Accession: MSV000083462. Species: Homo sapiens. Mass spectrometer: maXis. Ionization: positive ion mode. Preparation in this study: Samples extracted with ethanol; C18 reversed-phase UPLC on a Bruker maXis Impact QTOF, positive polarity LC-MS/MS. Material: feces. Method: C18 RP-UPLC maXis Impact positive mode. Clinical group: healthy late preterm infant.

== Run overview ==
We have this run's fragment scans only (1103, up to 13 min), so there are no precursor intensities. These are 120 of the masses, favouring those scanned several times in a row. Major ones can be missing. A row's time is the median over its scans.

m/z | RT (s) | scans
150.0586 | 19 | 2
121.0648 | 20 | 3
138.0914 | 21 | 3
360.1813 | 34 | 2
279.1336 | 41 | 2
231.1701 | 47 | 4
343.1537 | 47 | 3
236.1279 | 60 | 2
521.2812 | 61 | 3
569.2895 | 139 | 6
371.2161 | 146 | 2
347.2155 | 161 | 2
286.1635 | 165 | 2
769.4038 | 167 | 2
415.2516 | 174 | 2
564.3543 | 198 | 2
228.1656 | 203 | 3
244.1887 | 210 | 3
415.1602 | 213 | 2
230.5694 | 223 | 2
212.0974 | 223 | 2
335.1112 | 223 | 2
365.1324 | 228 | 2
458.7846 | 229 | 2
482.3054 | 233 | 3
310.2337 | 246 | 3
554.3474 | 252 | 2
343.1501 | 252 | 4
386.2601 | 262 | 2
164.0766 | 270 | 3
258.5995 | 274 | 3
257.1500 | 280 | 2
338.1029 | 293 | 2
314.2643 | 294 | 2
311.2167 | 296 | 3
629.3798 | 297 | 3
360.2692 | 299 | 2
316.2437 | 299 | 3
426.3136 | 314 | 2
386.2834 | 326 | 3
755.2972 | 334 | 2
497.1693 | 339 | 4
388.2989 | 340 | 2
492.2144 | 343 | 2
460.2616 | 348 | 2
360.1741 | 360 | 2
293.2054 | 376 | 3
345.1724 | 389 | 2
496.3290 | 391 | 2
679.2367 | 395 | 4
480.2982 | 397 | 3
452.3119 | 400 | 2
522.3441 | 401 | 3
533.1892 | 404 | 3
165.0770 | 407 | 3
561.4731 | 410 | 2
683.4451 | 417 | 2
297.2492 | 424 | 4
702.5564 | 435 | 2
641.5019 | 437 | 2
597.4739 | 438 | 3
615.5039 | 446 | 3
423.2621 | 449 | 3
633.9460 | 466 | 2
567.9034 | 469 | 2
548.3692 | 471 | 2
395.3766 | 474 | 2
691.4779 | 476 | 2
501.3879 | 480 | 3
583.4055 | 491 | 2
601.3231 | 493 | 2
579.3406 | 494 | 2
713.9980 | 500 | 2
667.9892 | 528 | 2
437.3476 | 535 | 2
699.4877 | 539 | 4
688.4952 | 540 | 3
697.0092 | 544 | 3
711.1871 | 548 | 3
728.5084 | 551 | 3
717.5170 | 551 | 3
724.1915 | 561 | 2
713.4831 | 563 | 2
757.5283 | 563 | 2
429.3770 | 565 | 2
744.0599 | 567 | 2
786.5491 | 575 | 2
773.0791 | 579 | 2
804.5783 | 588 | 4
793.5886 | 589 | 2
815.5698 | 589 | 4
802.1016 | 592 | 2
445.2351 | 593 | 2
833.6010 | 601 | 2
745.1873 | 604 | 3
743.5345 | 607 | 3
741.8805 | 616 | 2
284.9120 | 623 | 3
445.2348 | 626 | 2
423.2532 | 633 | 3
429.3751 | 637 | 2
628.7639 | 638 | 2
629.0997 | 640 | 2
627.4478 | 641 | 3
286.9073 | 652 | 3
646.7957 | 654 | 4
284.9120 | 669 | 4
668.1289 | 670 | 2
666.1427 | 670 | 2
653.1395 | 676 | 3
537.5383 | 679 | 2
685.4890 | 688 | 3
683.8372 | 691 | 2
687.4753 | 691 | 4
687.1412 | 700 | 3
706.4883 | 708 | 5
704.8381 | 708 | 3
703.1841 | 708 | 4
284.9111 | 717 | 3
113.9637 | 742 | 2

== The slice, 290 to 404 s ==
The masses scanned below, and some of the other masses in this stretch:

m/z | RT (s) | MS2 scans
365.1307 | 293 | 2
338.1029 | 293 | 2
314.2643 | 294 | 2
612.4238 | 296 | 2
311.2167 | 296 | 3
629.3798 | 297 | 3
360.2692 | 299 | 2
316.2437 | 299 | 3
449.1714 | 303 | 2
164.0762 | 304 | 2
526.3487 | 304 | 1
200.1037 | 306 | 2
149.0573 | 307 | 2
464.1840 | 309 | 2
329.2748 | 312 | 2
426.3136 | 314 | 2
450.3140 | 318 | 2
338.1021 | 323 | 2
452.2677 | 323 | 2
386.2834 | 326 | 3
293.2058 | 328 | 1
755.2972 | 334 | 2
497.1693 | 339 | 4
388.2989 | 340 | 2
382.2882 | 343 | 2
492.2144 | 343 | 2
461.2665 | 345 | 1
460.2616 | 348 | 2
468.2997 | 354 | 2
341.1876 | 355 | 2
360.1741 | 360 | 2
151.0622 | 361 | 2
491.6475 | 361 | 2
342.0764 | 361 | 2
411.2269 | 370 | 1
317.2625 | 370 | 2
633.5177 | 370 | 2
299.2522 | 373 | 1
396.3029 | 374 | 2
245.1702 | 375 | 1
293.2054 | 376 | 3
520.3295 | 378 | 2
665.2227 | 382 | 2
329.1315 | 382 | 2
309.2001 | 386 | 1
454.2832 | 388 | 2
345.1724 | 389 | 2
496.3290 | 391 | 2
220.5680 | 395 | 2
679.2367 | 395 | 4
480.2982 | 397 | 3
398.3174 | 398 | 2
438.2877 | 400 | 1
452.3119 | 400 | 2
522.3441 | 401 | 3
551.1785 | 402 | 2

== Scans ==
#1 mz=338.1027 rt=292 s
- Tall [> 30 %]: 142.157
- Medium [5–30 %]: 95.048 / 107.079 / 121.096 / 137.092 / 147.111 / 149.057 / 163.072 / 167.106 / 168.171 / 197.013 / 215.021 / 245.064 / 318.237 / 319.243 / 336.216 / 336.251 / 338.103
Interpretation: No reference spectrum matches. Formula: undetermined. Fragments with one fitting formula: 107.079 C3H11N2O2+.

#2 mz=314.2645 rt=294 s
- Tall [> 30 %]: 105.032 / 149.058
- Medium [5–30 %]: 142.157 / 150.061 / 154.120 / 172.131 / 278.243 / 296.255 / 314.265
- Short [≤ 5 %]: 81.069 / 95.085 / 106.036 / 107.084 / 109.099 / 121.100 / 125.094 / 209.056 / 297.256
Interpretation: Tentative composition C18H36NO3+. This scan alone may not settle the call. Some main peaks are unassigned, so the spectrum may be mixed.

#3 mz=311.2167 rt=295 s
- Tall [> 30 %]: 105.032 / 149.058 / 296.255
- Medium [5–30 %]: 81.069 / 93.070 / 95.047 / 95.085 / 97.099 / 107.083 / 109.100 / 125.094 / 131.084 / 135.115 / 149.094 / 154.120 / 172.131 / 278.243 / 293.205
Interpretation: Tentative composition C18H31O4+.
Annotated peaks:
149.094 C10H13O+
149.058 C9H9O2+
135.115 C10H15+
131.084 C10H11+
125.094 C8H13O+
109.100 C8H13+
105.032 C7H5O+
95.085 C7H11+
95.047 C6H7O+
93.070 C7H9+
81.069 C6H9+

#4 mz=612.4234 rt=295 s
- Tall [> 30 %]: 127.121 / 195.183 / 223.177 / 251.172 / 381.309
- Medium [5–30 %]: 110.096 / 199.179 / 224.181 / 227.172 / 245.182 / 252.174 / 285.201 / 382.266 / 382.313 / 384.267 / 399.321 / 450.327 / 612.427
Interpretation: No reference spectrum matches. Formula: undetermined. Fragments with one fitting formula: 127.121 C7H15N2+.

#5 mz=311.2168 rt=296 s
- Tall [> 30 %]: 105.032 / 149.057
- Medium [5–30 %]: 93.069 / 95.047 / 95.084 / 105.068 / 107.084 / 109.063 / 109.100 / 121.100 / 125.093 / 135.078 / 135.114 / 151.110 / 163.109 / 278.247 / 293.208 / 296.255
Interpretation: Tentative composition C18H31O4+.
Annotated peaks:
293.208 C18H29O3+ loss of H2O
151.110 C10H15O+
149.057 C9H9O2+
135.078 C9H11O+
121.100 C9H13+
109.100 C8H13+
109.063 C7H9O+
107.084 C8H11+
105.068 C8H9+
105.032 C7H5O+
95.084 C7H11+
93.069 C7H9+

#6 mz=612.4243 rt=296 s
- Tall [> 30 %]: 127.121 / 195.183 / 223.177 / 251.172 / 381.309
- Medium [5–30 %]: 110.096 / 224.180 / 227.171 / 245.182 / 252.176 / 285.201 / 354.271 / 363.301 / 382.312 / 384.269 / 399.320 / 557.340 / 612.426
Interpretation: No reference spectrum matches. Formula: undetermined. Fragments with one fitting formula: 127.121 C7H15N2+.

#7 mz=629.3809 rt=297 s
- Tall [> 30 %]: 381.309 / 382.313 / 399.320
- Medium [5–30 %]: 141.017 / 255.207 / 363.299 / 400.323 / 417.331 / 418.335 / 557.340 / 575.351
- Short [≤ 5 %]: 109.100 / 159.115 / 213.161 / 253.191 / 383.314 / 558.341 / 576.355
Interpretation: Tentative composition C33H57O11+. This scan alone may not settle the call.

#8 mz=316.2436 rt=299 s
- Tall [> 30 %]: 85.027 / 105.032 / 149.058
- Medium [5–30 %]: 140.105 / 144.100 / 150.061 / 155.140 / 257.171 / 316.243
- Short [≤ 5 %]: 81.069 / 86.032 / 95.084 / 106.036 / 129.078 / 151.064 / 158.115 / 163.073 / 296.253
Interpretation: Tentative composition C17H34NO4+. Class: Fatty Acyls. This scan alone may not settle the call.
Annotated peaks:
257.171 C14H25O4+ loss of C3H9N
149.058 C9H9O2+
144.100 C7H14NO2+
140.105 C8H14NO+
105.032 C7H5O+
95.084 C7H11+
85.027 C4H5O2+

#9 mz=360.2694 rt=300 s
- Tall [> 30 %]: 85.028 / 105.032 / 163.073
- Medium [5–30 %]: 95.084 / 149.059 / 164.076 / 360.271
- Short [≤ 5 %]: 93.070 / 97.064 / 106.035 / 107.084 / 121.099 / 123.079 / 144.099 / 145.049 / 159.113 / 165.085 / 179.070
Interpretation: Tentative composition C19H38NO5+. This scan alone may not settle the call.
Annotated peaks:
360.271 precursor
179.070 C10H11O3+
149.059 C9H9O2+
145.049 C6H9O4+
105.032 C7H5O+
95.084 C7H11+
93.070 C7H9+
85.028 C4H5O2+

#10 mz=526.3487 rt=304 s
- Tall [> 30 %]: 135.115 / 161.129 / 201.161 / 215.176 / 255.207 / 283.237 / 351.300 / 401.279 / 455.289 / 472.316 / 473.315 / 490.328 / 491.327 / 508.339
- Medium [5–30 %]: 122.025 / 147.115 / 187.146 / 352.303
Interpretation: Ion C29H52NO5S+, likely [M+H]+ of C29H51NO5S; structure open. Class: Steroids and steroid derivatives.
Annotated peaks:
508.339 C29H50NO4S+ loss of H2O
490.328 C29H48NO3S+ loss of 2 H2O
351.300 C26H39+
255.207 C19H27+
215.176 C16H23+
201.161 C15H21+
187.146 C14H19+
147.115 C11H15+
135.115 C10H15+

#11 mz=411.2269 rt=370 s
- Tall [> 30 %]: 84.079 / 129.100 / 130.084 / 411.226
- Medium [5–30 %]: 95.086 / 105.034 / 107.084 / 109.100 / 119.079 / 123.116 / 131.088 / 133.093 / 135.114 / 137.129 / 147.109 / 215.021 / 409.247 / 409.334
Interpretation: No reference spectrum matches. Formula: undetermined. Fragments with one fitting formula: 95.086 C7H11+, 84.079 C5H10N+. Commonly read as 84.079 (lysine or pipecolate immonium), though other structures fit.

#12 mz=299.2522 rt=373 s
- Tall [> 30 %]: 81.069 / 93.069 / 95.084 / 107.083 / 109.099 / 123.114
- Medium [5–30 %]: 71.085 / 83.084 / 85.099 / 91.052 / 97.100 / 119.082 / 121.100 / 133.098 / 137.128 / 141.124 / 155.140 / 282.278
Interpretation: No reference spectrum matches. Formula: undetermined. Fragments with one fitting formula: 97.100 C7H13+, 83.084 C6H11+, 71.085 C5H11+.

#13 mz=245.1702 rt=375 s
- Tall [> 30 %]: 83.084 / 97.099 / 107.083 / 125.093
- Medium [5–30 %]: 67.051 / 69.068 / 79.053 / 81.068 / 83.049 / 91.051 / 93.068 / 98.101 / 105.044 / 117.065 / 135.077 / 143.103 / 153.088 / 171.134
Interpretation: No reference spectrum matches. Formula: undetermined. Fragments with one fitting formula: 69.068 C5H9+.

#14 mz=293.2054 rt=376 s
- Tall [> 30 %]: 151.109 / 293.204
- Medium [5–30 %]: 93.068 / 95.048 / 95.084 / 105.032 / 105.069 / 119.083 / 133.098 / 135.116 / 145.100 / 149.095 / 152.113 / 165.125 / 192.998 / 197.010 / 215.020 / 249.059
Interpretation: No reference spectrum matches. Tentative formulas, best first: C13H29N2O5+ 0.13.

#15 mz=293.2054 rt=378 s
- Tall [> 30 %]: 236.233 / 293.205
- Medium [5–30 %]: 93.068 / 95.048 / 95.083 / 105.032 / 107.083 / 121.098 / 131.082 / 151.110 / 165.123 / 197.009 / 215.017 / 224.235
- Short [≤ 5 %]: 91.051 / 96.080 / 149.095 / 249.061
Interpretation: Tentative composition C16H30NaO3+. This scan alone may not settle the call.

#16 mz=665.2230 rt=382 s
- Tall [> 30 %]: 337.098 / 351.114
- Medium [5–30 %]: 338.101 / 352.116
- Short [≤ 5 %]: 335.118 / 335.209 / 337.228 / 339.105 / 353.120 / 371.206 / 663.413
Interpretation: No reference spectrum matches. Tentative formulas, best first: C35H37O13+ 0.22; C28H41O18+ 0.18.

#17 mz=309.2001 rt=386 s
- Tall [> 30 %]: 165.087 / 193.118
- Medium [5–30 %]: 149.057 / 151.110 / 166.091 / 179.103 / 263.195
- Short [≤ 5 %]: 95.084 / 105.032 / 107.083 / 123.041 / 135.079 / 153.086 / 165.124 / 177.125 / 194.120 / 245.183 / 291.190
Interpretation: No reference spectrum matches. Tentative formulas, best first: C13H29N2O6+ 0.77. If right, neutral C13H28N2O6, [M+H]+. Assuming C13H29N2O6+: peaks explained: 291.190 C13H27N2O5+, 263.195 C12H27N2O4+, 193.118 C7H17N2O4+, 179.103 C6H15N2O4+, 165.087 C5H13N2O4+, 151.110 C10H15O+, 105.032 C7H5O+.

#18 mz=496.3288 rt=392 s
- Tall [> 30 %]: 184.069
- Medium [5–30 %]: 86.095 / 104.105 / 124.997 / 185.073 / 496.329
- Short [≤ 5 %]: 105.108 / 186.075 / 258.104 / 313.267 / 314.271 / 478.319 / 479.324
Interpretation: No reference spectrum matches. Formula: undetermined. Fragments with one fitting formula: 104.105 C5H14NO+, 86.095 C5H12N+. Commonly read as 104.105 (choline), though other structures fit.

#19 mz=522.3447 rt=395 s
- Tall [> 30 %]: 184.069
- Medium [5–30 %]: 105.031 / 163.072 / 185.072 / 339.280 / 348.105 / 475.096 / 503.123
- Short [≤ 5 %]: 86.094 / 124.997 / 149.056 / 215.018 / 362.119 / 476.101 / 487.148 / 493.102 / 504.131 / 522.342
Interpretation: Tentative composition C26H51NO7P+. What was isolated is the M+2 isotope of that ion.

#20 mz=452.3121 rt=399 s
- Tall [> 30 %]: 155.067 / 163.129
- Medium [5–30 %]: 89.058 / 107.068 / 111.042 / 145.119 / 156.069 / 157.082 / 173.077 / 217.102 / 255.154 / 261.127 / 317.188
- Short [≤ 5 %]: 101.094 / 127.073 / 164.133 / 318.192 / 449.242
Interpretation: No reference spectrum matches. Formula: undetermined. Fragments with one fitting formula: 107.068 C4H11O3+, 89.058 C4H9O2+. Commonly read as 89.058 (polyethylene glycol unit), though other structures fit.

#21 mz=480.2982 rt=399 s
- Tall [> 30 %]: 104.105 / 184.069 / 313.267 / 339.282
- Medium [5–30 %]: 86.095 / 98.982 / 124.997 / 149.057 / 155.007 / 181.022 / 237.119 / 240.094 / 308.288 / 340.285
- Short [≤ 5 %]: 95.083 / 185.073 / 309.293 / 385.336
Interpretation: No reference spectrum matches. Formula: undetermined. Mass differences fit C2H8NO4P to 339.282. Fragments with one fitting formula: 86.095 C5H12N+. Commonly read as 86.095 (leucine or isoleucine immonium), though other structures fit.

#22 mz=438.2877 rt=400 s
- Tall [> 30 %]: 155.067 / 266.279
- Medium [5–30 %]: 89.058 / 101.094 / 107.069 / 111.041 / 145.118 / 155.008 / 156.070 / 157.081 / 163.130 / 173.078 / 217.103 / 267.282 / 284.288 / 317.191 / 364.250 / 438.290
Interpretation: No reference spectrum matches. Formula: undetermined. Fragments with one fitting formula: 107.069 C4H11O3+, 89.058 C4H9O2+.

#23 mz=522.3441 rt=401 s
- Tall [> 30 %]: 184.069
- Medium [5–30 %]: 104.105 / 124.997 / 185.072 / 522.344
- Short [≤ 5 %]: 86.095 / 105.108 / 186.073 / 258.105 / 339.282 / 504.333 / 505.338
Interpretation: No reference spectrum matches. Formula: undetermined. Fragments with one fitting formula: 104.105 C5H14NO+. Commonly read as 104.105 (choline), though other structures fit.

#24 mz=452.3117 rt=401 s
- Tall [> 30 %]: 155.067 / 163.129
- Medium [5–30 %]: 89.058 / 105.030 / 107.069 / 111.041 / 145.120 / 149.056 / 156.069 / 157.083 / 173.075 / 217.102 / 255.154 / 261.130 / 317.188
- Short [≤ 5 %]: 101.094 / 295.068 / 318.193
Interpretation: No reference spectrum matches. Formula: undetermined. Fragments with one fitting formula: 107.069 C4H11O3+, 89.058 C4H9O2+.

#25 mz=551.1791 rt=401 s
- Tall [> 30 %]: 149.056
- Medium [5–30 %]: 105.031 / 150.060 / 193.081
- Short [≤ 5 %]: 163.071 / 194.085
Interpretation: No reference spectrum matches. Tentative formulas, best first: C28H33NaO8P+ 0.11.

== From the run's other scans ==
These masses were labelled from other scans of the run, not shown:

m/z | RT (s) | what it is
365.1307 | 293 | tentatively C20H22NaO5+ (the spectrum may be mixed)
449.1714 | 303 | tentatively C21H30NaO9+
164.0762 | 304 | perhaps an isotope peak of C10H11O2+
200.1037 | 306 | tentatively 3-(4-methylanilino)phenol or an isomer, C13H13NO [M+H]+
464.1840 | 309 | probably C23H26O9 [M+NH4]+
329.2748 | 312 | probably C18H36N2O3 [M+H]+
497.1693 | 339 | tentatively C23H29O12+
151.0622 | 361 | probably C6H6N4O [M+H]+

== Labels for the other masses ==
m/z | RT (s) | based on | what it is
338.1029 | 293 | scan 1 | unknown
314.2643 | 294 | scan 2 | tentatively C18H36NO3+ (the spectrum may be mixed)
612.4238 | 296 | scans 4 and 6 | unknown
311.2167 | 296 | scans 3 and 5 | tentatively C18H31O4+
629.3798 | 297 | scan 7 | tentatively C33H57O11+
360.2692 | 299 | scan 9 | tentatively C19H38NO5+
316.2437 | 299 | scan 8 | tentatively C17H34NO4+
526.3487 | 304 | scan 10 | probably C29H51NO5S [M+H]+
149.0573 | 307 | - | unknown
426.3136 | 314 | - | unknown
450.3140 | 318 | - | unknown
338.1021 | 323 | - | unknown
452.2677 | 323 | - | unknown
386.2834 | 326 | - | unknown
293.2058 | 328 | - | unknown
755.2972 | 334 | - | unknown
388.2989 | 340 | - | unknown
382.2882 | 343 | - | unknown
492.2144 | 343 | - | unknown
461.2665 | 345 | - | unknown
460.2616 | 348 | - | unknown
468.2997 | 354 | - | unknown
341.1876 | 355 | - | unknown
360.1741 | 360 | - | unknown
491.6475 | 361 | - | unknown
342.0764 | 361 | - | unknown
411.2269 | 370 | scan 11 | unknown
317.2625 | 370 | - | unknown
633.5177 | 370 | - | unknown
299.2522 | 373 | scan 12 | unknown
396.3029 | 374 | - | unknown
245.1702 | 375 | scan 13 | unknown
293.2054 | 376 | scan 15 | tentatively C16H30NaO3+
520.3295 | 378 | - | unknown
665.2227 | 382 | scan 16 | unknown
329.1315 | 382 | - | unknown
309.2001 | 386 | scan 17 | unknown
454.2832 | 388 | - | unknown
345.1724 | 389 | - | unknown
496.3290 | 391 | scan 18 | unknown
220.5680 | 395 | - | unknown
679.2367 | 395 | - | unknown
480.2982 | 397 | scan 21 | unknown
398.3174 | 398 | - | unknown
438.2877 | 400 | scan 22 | unknown
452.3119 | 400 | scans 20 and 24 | unknown
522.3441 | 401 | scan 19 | perhaps an isotope peak of C26H51NO7P+
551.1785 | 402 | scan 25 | unknown